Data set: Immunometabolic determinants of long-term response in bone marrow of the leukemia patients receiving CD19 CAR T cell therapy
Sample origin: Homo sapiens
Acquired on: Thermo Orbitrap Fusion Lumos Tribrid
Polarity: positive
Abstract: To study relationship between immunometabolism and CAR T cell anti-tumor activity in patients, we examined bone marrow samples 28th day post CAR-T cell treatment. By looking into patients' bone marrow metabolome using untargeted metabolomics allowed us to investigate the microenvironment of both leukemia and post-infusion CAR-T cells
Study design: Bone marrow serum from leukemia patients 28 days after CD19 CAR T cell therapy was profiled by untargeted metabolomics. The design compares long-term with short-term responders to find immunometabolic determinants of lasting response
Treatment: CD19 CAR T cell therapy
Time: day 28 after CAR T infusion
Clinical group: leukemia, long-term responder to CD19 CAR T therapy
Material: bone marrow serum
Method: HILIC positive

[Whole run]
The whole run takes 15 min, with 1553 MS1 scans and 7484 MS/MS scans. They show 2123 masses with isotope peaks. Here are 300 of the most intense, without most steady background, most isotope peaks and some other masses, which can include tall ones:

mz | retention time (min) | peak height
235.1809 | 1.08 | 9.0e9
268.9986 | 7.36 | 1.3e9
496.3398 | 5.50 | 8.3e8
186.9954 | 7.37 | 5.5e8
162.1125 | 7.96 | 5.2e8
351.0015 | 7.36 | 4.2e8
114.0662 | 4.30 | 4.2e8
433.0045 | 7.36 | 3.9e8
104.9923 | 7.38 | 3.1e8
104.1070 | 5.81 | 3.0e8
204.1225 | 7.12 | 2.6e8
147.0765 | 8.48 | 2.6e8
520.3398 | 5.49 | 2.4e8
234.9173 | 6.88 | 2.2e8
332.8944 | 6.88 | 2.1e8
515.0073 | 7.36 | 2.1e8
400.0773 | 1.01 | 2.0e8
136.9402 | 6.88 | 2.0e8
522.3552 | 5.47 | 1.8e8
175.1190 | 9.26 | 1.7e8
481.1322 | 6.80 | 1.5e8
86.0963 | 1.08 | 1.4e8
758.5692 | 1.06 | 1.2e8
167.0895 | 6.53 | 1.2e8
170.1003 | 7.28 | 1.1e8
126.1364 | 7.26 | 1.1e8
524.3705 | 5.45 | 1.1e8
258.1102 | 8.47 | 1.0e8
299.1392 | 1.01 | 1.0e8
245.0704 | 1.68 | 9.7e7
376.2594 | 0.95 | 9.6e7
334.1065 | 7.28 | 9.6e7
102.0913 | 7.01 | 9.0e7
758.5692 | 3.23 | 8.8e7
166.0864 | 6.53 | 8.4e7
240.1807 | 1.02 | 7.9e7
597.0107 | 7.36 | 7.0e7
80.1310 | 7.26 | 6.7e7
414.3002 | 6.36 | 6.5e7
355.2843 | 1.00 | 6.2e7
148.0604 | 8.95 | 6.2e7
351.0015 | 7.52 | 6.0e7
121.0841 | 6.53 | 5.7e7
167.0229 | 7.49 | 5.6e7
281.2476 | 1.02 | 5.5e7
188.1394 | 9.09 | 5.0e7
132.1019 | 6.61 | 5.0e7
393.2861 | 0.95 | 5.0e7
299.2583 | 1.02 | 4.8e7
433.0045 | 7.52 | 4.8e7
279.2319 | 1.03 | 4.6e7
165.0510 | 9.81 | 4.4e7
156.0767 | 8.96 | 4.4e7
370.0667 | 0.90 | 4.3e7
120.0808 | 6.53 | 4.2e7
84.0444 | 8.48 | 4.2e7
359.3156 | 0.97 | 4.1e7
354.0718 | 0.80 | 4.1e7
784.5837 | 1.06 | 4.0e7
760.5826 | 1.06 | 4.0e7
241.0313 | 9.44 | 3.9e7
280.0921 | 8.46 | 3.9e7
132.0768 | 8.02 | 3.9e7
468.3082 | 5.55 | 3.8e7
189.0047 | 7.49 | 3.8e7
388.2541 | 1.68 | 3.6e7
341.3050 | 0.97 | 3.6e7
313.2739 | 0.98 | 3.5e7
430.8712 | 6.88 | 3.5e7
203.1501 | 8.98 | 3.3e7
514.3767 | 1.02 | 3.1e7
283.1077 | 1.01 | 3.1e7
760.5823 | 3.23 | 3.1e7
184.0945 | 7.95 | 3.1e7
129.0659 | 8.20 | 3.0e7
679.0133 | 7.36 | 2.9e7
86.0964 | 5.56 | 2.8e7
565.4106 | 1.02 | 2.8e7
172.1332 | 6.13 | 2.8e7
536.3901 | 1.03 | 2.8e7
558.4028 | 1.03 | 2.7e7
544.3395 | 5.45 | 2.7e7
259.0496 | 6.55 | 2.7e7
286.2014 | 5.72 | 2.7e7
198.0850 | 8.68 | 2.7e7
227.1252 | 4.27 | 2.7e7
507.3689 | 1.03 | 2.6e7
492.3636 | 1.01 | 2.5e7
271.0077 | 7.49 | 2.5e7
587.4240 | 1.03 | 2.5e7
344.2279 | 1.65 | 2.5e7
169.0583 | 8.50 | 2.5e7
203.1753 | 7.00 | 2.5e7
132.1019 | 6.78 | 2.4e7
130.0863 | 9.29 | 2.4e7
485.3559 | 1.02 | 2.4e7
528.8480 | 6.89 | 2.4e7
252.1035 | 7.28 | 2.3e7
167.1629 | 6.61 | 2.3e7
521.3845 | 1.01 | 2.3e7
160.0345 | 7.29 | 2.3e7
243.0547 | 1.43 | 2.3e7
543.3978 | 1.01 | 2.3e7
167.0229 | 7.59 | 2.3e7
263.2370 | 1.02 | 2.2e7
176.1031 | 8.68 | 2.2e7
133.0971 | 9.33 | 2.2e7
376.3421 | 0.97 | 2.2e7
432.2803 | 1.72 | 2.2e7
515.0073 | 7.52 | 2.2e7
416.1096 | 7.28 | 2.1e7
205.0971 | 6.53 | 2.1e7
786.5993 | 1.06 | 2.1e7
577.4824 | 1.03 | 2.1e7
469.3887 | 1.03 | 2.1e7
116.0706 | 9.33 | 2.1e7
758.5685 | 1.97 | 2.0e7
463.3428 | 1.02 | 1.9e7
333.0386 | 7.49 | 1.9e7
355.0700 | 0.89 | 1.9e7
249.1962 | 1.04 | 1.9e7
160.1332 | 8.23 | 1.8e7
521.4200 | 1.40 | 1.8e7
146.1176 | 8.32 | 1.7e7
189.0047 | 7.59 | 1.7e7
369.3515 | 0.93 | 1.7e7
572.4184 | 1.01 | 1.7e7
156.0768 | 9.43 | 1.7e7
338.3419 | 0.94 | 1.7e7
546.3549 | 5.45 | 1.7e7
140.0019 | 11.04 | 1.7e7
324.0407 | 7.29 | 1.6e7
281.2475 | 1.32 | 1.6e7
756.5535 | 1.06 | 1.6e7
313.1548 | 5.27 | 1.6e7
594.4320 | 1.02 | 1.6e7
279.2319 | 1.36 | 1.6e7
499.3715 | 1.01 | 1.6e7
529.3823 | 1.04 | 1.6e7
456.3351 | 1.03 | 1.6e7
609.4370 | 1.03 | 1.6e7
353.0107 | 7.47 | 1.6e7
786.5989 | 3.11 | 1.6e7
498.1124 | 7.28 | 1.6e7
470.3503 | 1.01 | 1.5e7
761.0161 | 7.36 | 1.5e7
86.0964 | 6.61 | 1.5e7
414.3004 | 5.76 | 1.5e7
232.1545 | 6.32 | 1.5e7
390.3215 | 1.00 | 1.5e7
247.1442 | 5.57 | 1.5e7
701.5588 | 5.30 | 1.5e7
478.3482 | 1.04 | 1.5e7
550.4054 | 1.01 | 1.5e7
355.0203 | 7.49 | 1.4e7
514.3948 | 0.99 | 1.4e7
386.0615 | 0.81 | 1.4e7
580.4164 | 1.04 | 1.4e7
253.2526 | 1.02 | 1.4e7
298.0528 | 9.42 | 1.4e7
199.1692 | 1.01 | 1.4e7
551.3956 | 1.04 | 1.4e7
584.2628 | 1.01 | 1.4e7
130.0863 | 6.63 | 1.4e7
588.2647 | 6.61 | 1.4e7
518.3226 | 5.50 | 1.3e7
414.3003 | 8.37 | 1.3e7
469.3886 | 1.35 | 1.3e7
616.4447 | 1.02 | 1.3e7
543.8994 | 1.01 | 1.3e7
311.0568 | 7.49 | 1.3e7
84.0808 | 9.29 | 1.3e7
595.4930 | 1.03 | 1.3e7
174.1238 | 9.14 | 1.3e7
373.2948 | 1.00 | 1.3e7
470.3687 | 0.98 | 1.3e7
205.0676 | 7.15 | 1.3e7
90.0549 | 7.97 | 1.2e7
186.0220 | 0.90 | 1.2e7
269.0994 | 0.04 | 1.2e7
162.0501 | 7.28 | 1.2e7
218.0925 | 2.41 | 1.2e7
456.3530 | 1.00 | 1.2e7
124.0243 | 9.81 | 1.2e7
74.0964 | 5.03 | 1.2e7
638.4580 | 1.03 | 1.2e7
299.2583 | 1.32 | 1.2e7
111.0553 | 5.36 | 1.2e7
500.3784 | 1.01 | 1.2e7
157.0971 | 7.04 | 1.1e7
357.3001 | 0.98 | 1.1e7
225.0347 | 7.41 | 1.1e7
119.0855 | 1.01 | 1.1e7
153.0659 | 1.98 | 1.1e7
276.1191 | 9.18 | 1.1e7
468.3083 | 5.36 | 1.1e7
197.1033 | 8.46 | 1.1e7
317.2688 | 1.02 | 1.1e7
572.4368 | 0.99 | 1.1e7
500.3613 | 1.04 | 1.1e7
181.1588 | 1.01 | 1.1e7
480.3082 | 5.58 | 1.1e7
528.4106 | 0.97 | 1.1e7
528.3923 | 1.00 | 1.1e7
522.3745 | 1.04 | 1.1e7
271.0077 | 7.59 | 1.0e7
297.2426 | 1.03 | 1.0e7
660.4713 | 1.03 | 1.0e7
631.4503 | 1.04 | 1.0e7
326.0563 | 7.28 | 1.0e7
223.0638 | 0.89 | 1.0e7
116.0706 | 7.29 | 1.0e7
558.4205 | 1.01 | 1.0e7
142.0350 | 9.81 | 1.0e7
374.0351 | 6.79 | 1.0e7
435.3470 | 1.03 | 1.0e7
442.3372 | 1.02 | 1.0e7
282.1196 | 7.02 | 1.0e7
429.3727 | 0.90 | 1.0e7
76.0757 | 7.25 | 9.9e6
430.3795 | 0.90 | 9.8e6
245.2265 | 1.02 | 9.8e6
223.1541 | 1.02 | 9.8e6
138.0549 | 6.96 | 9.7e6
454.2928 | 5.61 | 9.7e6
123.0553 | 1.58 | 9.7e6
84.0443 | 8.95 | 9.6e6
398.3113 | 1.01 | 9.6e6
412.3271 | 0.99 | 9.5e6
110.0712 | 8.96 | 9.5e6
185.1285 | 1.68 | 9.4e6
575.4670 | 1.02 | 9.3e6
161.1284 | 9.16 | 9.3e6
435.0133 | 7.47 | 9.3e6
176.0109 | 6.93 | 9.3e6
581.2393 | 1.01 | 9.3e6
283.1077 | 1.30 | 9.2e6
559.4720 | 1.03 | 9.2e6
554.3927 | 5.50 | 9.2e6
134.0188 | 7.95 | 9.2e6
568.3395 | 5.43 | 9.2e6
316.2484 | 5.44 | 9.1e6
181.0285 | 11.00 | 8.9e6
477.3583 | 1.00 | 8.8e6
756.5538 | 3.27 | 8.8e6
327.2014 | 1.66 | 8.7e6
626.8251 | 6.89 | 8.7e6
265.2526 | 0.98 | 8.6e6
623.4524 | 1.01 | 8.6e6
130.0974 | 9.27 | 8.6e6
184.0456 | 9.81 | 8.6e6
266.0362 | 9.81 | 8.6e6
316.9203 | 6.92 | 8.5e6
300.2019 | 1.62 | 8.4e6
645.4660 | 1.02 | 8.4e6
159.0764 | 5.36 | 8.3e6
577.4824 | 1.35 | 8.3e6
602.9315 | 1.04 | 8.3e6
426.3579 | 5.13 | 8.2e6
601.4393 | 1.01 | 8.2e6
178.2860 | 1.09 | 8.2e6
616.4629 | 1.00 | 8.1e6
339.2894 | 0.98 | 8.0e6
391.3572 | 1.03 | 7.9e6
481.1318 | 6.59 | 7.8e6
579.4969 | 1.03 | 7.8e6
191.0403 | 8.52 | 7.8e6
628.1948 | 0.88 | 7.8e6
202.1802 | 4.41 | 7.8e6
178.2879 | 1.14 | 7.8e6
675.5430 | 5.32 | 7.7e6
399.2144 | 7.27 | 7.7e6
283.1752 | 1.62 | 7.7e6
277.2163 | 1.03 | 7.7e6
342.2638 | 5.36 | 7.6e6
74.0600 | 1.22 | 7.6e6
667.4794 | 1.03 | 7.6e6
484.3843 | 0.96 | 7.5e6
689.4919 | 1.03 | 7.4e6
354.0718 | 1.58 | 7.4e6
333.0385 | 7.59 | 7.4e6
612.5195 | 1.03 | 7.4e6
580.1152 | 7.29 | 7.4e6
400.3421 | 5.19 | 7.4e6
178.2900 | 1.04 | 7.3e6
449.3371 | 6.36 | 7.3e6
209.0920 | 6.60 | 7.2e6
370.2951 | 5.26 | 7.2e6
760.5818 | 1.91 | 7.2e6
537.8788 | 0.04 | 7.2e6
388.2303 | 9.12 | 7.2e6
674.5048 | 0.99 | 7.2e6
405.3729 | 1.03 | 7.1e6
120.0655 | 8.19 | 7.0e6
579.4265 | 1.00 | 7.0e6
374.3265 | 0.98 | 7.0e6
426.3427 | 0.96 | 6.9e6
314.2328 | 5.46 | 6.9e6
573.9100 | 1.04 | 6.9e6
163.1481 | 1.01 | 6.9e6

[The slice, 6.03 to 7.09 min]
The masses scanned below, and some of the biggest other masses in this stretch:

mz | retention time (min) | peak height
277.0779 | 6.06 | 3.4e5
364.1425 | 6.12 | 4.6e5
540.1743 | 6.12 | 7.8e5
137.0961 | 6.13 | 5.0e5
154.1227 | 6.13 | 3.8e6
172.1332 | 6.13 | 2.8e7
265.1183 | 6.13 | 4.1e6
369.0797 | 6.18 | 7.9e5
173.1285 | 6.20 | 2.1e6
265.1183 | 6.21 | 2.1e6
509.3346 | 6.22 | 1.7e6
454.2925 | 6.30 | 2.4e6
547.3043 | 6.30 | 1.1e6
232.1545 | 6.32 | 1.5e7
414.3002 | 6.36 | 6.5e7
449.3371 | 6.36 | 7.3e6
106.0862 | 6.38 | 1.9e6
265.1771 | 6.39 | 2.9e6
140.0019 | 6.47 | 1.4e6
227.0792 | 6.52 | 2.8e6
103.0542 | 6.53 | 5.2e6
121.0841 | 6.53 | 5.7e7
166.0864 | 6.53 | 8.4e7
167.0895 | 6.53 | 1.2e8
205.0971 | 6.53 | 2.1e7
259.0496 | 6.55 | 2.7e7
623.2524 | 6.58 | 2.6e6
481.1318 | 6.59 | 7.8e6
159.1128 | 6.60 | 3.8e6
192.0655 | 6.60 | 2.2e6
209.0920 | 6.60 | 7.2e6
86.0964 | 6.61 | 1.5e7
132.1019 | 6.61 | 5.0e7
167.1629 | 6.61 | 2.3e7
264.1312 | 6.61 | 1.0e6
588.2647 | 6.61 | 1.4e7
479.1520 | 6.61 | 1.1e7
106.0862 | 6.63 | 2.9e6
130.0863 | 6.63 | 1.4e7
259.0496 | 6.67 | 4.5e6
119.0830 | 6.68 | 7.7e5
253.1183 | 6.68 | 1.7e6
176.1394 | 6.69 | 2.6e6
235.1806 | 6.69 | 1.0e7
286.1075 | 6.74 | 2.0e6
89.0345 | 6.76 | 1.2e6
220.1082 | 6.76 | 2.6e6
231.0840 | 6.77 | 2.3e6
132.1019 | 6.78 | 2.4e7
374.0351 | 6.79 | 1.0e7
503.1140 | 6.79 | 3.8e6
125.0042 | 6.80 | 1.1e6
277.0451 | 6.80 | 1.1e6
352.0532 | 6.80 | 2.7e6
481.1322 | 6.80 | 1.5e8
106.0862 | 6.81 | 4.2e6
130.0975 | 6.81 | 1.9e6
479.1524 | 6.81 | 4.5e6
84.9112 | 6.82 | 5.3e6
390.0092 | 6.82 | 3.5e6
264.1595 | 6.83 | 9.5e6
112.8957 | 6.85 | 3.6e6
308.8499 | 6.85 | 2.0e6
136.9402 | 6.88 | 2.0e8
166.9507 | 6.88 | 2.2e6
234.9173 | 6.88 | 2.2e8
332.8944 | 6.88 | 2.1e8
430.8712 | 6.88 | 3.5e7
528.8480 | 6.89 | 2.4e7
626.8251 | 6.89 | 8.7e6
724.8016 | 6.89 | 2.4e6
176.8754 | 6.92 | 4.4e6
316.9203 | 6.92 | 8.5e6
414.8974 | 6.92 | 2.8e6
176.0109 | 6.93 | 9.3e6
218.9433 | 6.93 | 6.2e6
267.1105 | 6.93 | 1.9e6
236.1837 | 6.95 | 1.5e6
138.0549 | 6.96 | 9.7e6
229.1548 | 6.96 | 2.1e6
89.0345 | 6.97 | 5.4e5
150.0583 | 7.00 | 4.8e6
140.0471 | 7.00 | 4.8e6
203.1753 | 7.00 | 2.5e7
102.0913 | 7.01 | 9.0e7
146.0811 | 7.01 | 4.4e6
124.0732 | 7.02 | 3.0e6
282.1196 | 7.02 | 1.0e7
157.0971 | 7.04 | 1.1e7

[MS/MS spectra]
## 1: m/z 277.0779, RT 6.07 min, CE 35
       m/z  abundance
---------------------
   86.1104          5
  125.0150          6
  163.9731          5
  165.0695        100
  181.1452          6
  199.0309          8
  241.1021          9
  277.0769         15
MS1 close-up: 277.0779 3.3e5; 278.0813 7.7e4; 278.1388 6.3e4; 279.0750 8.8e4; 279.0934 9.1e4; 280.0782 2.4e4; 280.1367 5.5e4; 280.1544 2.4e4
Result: Ion formula C19H14Cl+; adduct and structure open. Estimated probability 1.00. Likely class: Triphenyl compounds.

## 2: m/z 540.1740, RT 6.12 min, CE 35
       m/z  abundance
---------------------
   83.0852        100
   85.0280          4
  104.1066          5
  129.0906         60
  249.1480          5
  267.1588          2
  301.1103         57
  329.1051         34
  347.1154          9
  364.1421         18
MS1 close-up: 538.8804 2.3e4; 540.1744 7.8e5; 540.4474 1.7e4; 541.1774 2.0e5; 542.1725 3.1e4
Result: Small ions: 129.0906 C7H13O2+, 104.1066 C5H14NO+, 83.0852 C6H11+. Ranked ion formulas (unconfirmed): C21H34NO13S+, score 0.25.

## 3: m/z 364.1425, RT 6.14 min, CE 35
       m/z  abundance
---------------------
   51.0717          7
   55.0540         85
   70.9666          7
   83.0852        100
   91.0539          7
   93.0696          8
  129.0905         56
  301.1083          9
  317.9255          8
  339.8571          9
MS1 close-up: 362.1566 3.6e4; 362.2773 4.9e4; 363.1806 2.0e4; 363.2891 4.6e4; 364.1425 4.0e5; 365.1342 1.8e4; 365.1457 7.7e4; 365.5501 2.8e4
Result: Small ions: 129.0905 C7H13O2+, 93.0696 C7H9+, 91.0539 C7H7+, 83.0852 C6H11+, 55.0540 C4H7+. Ranked ion formulas (unconfirmed): C15H26NO7S+, score 0.55.

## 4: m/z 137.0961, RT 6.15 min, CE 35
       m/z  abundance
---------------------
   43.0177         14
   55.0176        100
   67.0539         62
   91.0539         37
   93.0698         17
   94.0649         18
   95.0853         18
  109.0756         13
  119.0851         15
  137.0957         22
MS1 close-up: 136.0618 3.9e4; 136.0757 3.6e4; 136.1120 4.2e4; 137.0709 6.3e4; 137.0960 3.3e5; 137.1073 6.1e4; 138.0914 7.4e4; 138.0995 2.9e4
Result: Ion formula C9H13O+; adduct and structure open. May be an in-source fragment. Estimated probability 1.00.

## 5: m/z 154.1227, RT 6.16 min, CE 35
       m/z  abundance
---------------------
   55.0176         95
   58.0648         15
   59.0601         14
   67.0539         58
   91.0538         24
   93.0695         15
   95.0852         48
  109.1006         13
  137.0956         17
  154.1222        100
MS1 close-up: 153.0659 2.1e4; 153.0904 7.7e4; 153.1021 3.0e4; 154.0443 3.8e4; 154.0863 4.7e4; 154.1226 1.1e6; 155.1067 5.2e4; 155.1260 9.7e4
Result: Ion formula C9H16NO+; adduct and structure open. Estimated probability 1.00. Likely class: Carboxylic acids and derivatives.

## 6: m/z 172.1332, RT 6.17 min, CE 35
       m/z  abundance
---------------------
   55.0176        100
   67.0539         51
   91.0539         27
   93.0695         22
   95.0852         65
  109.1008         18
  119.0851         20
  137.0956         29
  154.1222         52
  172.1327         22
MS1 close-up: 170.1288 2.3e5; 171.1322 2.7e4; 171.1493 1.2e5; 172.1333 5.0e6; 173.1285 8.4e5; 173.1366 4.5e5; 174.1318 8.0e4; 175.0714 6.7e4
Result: C9H17NO2, seen as [M+H]+. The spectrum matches gabapentin, NCC1(CC(=O)O)CCCCC1 (MSI level 2).

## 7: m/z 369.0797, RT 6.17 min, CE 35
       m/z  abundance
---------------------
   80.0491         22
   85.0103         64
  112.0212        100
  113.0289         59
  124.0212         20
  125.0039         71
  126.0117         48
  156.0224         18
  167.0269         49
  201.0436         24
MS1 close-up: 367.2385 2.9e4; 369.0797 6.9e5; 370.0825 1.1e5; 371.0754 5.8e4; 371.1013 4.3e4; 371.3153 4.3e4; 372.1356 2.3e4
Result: Small ions: 80.0491 C5H6N+.

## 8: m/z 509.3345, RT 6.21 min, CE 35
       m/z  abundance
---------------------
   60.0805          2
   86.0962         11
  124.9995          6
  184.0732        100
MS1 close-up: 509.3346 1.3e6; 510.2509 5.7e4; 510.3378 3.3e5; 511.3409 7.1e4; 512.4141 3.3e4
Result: Ion formula C24H50N2O7P+; adduct and structure open. Estimated probability 0.95.
Structure candidates for C24H49N2O7P [M+H]+, most likely first: CCCCCCCCCCCCCCCC(=O)NC(COP(=O)([O-])OCC[N+](C)(C)C)C(=O)O, p=0.14; none of these, p=0.86

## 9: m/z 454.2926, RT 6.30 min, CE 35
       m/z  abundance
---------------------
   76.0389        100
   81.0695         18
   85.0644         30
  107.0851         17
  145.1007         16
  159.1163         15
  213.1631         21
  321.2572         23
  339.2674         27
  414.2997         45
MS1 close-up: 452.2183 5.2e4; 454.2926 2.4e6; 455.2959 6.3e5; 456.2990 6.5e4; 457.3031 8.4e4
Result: Ion formula C26H41NNaO4+; adduct and structure open. This ion alone may not settle the call. Estimated probability 0.98.

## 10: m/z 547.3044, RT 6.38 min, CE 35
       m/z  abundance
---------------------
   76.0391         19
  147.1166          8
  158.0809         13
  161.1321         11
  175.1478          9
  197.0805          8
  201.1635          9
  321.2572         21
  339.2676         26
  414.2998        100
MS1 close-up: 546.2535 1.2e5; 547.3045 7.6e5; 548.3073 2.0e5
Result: Ion formula C26H47N2O8S+; adduct and structure open.

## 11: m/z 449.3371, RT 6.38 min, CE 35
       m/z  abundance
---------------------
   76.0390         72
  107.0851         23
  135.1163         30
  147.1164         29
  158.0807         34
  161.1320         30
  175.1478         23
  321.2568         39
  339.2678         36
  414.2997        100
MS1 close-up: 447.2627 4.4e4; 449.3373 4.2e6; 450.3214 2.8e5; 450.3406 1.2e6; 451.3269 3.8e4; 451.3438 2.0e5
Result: Precursor loses H2O + NH3 to 414.2997. Best ion formula, uncertain: C26H45N2O4+. Estimated probability 0.54.
Structure candidates for C26H41NO4 [M+NH4]+, most likely first: CC(CCC(=O)NCC(=O)O)C1CCC2C3CC=C4CC(O)CCC4(C)C3CCC12C, p=0.12; none of these, p=0.88

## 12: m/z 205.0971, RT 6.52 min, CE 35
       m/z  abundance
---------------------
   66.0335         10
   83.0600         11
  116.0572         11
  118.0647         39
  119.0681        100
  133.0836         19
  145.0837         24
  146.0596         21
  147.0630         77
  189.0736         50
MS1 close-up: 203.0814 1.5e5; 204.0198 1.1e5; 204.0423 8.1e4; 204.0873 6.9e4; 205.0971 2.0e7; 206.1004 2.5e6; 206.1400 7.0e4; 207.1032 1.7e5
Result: Ion formula C11H13N2O2+; adduct and structure open. Much of the strong signal is not assigned to this ion.

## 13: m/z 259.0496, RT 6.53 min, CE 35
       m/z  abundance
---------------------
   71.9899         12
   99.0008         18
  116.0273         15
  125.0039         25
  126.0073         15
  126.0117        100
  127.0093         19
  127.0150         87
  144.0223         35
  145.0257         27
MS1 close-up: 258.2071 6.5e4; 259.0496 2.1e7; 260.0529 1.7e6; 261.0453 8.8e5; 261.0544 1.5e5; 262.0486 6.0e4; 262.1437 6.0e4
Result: Likely formula C8H10N4O4S ([M+H]+, ion C8H11N4O4S+). This scan alone may not settle the call. Estimated probability 0.89.
Structure candidates for C8H10N4O4S [M+H]+, most likely first: CON=C(C(=O)NCC(=O)O)c1csc(N)n1 (in silico), p=0.16; Nc1nc(C(C=O)=NOCC(N)C(=O)O)cs1, p=0.03; none of these, p=0.81

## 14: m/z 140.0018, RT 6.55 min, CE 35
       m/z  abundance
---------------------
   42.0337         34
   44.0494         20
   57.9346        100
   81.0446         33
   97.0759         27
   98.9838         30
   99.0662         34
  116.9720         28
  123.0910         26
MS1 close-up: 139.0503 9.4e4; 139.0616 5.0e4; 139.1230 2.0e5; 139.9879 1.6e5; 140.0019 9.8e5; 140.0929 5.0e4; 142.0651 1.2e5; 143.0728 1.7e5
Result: Small ions: 44.0494 C2H6N+, 42.0337 C2H4N+.

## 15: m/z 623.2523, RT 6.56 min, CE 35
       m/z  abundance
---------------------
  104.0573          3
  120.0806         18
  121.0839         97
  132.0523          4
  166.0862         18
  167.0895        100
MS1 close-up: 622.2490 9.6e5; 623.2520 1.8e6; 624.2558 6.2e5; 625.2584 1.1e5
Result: Small ions: 166.0862 C9H12NO2+, 120.0806 C8H10N+. Commonly read as 120.0806 (phenylalanine immonium), though other structures fit.

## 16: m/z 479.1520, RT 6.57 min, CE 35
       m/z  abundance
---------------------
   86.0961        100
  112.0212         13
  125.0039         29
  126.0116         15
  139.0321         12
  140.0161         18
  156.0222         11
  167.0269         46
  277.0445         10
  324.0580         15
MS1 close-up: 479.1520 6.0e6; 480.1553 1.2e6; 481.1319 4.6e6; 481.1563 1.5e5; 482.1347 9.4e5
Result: Small ions: 86.0961 C5H12N+. Commonly read as 86.0961 (leucine or isoleucine immonium), though other structures fit.

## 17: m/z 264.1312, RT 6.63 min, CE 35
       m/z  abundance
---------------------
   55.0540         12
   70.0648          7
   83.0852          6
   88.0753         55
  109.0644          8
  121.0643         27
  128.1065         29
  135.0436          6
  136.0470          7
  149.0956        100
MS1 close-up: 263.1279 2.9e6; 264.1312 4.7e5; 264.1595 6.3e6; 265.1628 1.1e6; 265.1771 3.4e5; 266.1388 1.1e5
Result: Small ions: 128.1065 C7H14NO+, 121.0643 C8H9O+, 109.0644 C7H9O+, 88.0753 C4H10NO+, 55.0540 C4H7+. The spectrum may be mixed.

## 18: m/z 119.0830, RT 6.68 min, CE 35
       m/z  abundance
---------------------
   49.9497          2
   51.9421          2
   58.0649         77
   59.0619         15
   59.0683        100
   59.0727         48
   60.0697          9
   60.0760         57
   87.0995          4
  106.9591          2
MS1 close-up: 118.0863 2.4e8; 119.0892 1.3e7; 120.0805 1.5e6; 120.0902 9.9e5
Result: Small ions: 58.0649 C3H8N+. The spectrum may be mixed.

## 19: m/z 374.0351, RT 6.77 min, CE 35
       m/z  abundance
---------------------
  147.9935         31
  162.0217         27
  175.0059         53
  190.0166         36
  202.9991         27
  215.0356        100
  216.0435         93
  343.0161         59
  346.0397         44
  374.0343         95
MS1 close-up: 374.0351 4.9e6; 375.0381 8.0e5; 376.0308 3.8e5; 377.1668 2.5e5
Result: Precursor loses CO to 346.0397.

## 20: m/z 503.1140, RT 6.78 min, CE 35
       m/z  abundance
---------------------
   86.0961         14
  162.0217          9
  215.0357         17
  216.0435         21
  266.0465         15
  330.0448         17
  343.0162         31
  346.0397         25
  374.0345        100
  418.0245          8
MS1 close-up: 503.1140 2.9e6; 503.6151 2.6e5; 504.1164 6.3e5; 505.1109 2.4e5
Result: Likely Cefepime, CON=C(C(=O)NC1C(=O)N2C(C(=O)[O-])=C(C[N+]3(C)CCCC3)CSC12)c1csc(N)n1 (C19H24N6O5S2, [M+Na]+). Estimated probability 0.80.
Structure candidates for C19H24N6O5S2 [M+Na]+, most likely first: Cefepime, CON=C(C(=O)NC1C(=O)N2C(C(=O)[O-])=C(C[N+]3(C)CCCC3)CSC12)c1csc(N)n1, p=0.80; none of these, p=0.20

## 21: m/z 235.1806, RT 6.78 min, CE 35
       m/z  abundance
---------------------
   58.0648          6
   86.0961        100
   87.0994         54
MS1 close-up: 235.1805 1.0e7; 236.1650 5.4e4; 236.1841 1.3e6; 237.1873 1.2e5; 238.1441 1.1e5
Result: Likely formula C14H22N2O ([M+H]+, ion C14H23N2O+). Estimated probability 0.99.

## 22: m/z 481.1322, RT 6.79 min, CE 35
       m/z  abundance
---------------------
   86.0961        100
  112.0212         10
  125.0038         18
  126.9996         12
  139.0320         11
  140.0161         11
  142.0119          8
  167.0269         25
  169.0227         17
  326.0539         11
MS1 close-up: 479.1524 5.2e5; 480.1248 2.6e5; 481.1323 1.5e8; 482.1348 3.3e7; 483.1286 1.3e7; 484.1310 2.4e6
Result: Comes out with scan 20, and together they fit one molecule, C19H24N6O5S2, as [M+Na]+ there and [M+H]+ here. So this ion is probably C19H25N6O5S2+.

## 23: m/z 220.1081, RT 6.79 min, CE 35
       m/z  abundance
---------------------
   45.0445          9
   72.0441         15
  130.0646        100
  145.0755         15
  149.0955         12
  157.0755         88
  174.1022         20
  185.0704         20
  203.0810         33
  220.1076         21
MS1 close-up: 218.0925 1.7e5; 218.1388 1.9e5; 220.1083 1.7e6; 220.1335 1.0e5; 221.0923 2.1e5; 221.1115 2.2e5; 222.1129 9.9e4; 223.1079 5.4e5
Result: Likely formula C11H13N3O2 ([M+H]+, ion C11H14N3O2+). Estimated probability 0.97.

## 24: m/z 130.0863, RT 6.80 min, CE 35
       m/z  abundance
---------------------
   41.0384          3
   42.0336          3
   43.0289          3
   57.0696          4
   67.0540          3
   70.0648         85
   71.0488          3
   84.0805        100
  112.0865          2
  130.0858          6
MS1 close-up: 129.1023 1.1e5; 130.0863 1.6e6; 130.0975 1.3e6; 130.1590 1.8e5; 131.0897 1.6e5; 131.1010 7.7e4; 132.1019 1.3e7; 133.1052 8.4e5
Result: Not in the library, but it fragments like 1-Methylpiperidine-2-carboxylic acid (CN1CCCCC1C(=O)O) offset by -14.0157 = -CH2. 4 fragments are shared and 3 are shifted. Ion C6H12NO2+, neutral C6H11NO2. Most simply one CH2 fewer (demethylated form or lower homolog), position undetermined.

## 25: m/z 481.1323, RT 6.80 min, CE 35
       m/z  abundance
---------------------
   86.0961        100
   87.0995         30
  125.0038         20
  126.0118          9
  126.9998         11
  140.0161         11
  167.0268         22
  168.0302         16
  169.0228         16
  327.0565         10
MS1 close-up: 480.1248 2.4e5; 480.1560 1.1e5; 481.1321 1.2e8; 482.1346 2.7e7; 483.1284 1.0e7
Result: Elutes with scan 20, and the two masses fit one molecule, C19H24N6O5S2, as [M+Na]+ there and [M+H]+ here. So this ion is probably C19H25N6O5S2+.

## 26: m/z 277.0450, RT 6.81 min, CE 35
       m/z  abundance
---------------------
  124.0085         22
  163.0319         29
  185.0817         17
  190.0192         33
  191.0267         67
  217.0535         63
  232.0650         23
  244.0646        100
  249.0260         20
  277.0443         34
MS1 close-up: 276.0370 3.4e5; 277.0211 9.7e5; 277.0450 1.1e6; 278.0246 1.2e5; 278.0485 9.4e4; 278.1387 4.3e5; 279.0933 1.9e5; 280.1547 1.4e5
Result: No annotation.

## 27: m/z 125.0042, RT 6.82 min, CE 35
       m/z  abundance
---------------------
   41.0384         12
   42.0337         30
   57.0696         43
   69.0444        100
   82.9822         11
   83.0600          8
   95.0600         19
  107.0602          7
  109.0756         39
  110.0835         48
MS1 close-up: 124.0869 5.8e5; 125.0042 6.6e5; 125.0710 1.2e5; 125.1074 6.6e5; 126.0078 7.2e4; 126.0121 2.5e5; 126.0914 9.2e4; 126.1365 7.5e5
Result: Unknown. The spectrum may be mixed.

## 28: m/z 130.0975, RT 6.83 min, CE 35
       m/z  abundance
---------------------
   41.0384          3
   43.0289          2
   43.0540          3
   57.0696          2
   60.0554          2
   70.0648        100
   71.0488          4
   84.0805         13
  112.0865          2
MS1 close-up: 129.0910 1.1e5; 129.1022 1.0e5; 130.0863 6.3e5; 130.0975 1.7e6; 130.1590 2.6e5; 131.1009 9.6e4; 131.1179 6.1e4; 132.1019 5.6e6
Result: Likely formula C5H11N3O ([M+H]+, ion C5H12N3O+). Estimated probability 0.87.
Structure candidates for C5H11N3O [M+H]+, most likely first: 4-guanidinobutanal, N=C(N)NCCCC=O, p=0.30; 2-hydroxypyrrolidine-1-carboximidamide, N=C(N)N1CCCC1O, p=0.15; none of these, p=0.55

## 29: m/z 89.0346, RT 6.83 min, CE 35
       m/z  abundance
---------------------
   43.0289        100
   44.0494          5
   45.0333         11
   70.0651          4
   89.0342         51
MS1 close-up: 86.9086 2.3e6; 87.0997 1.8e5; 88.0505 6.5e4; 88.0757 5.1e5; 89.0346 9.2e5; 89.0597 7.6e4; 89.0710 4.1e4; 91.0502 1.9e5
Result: Likely formula C2H4N2O2 ([M+H]+, ion C2H5N2O2+). Estimated probability 0.99.

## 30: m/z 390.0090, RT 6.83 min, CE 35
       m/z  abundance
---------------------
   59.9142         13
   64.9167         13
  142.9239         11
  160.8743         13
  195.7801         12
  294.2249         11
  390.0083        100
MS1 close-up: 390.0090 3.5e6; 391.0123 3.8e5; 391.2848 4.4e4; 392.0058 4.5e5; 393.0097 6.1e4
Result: Likely inorganic or metal-containing ion. Estimated probability 0.65.

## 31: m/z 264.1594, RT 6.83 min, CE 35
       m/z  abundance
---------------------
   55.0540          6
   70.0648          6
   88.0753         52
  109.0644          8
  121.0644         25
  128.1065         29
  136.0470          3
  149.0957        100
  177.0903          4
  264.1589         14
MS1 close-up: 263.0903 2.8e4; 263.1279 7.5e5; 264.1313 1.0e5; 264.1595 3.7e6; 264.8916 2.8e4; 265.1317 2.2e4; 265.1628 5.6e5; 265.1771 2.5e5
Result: Ion formula C15H22NO3+; adduct and structure open. Estimated probability 1.00.

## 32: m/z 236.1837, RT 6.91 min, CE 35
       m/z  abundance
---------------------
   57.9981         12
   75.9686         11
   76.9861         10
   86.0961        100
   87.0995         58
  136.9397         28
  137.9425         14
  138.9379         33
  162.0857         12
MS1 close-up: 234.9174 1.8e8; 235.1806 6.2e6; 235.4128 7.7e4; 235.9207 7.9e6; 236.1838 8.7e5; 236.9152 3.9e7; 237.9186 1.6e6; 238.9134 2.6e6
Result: Ion formula C14H23N2O+; adduct and structure open. The selected precursor is its M+1 isotope peak. The spectrum may be mixed.

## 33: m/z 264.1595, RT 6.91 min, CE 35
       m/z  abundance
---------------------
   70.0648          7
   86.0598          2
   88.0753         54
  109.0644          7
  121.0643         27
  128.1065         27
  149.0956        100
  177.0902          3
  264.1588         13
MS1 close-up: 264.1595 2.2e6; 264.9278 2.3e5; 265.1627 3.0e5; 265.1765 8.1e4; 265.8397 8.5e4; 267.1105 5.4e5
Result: Ion formula C15H22NO3+; adduct and structure open. Estimated probability 1.00.

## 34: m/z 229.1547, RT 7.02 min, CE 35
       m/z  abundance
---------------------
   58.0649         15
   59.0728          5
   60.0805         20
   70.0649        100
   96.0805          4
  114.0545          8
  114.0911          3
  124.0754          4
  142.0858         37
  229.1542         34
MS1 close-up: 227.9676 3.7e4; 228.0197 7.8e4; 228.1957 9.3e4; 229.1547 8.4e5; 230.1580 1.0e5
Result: Ion formula C11H21N2O3+; adduct and structure open. Estimated probability 0.99.

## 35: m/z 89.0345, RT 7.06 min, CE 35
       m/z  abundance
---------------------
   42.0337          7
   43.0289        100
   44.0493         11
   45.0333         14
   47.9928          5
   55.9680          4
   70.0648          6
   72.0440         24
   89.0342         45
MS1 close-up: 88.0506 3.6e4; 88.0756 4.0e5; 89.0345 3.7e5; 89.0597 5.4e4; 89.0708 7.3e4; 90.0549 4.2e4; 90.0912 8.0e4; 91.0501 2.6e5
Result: Likely formula C2H4N2O2 ([M+H]+, ion C2H5N2O2+). Estimated probability 0.98.

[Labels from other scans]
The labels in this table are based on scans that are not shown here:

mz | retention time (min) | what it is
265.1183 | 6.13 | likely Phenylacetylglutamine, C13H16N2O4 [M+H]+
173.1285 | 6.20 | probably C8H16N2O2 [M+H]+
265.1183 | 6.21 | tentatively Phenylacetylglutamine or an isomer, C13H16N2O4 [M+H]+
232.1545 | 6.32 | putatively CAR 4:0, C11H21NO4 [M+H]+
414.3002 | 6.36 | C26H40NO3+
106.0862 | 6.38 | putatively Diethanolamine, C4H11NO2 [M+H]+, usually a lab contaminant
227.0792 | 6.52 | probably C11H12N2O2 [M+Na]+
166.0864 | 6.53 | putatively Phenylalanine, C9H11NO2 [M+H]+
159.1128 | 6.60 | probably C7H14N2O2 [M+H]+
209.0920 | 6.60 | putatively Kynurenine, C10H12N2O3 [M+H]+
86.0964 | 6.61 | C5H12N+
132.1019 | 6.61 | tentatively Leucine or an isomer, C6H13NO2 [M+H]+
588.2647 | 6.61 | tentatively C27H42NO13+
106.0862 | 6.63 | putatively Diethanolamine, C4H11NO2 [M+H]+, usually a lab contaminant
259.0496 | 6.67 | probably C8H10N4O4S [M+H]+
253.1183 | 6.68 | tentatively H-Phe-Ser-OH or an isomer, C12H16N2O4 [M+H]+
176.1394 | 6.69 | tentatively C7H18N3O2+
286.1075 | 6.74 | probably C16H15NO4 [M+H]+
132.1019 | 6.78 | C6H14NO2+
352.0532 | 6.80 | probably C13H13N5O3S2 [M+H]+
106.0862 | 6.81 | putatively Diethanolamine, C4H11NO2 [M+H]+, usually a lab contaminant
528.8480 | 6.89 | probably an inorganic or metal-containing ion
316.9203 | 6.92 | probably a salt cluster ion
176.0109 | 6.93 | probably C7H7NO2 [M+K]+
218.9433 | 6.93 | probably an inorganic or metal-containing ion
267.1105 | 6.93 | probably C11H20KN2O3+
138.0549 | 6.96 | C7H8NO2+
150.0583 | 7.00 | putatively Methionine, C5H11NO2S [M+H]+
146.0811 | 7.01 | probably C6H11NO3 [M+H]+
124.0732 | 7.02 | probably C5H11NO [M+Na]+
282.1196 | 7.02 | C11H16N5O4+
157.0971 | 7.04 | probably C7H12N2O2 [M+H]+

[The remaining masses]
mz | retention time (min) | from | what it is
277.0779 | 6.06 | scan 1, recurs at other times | C19H14Cl+ (perhaps background, or a peak's tail)
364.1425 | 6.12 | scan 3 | unknown
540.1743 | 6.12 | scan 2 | unknown
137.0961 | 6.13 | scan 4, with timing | C9H13O+, probably an in-source fragment of the molecule that gives 172.1332 (putatively gabapentin)
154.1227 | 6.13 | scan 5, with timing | probably [M+H-H2O]+ of the molecule that gives 172.1332 (putatively gabapentin)
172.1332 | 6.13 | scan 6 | putatively gabapentin, C9H17NO2 [M+H]+
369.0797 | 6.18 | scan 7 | unknown
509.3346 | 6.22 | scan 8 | C24H50N2O7P+
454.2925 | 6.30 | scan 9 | probably C26H41NNaO4+
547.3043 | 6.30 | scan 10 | probably C26H47N2O8S+
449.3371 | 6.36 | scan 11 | tentatively C26H45N2O4+
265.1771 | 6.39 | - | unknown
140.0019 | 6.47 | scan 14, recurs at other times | unknown (perhaps background, or a peak's tail)
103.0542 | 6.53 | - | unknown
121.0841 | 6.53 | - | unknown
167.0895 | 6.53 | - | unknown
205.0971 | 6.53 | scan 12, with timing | probably [M+H]+ of the molecule that gives 227.0792 (C11H12N2O2)
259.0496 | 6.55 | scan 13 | probably C8H10N4O4S [M+H]+
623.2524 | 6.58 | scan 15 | unknown
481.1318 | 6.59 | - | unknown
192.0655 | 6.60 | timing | probably [M+H-NH3]+ of the molecule that gives 209.0920 (putatively Kynurenine)
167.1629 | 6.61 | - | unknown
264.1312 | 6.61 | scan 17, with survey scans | probably an isotope peak of 263.1278
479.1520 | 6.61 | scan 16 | unknown
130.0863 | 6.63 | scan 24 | C6H12NO2+
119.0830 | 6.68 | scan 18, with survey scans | probably an isotope peak of 118.0863
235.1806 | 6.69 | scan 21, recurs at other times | probably C14H22N2O [M+H]+ (perhaps background, or a peak's tail)
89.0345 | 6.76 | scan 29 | probably C2H4N2O2 [M+H]+
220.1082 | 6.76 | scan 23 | probably C11H13N3O2 [M+H]+
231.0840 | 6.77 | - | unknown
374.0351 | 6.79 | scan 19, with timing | probably [M+Na]+ of the molecule that gives 352.0532 (C13H13N5O3S2)
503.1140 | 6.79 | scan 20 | likely Cefepime, C19H24N6O5S2 [M+Na]+
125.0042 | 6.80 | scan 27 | unknown
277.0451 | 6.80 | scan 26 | unknown
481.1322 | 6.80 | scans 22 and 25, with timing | probably [M+H]+ of the molecule that gives 503.1140 (likely Cefepime)
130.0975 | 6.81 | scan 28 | probably C5H11N3O [M+H]+
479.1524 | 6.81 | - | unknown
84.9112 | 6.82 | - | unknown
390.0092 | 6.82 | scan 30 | probably an inorganic or metal-containing ion
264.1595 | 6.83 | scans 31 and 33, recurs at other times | C15H22NO3+ (perhaps background, or a peak's tail)
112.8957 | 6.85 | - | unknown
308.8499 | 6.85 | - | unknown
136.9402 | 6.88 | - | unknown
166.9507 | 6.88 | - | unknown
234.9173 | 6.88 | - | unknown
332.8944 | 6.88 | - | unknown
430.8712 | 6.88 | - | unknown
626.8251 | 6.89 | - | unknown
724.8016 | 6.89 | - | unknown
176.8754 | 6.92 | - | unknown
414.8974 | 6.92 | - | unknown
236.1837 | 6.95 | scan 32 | perhaps an isotope peak of C14H23N2O+
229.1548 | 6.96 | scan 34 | C11H21N2O3+
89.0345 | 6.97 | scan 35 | probably C2H4N2O2 [M+H]+
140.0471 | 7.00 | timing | probably [M+K]+ of the molecule that gives 124.0732 (C5H11NO)
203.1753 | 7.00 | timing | probably [2M+H]+ of the molecule that gives 124.0732 (C5H11NO)
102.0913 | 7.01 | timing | probably [M+H]+ of the molecule that gives 124.0732 (C5H11NO)

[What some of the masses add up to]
- At 6.13 min, 3 masses probably come from one molecule, putatively gabapentin (C9H17NO2): 172.1332 [M+H]+, 154.1227 [M+H-H2O]+ and 137.0961 fragment.
- At 6.52 min, 2 masses probably come from one molecule, C11H12N2O2: 227.0792 [M+Na]+ and 205.0971 [M+H]+.
- At 6.60 min, 2 masses probably come from one molecule, putatively Kynurenine (C10H12N2O3): 209.0920 [M+H]+ and 192.0655 [M+H-NH3]+.
- At 6.79 min, 2 masses probably come from one molecule, likely Cefepime (C19H24N6O5S2): 503.1140 [M+Na]+ and 481.1322 [M+H]+.
- At 6.80 min, 2 masses probably come from one molecule, C13H13N5O3S2: 352.0532 [M+H]+ and 374.0351 [M+Na]+.
- At 7.02 min, 4 masses probably come from one molecule, C5H11NO: 124.0732 [M+Na]+, 102.0913 [M+H]+, 140.0471 [M+K]+ and 203.1753 [2M+H]+.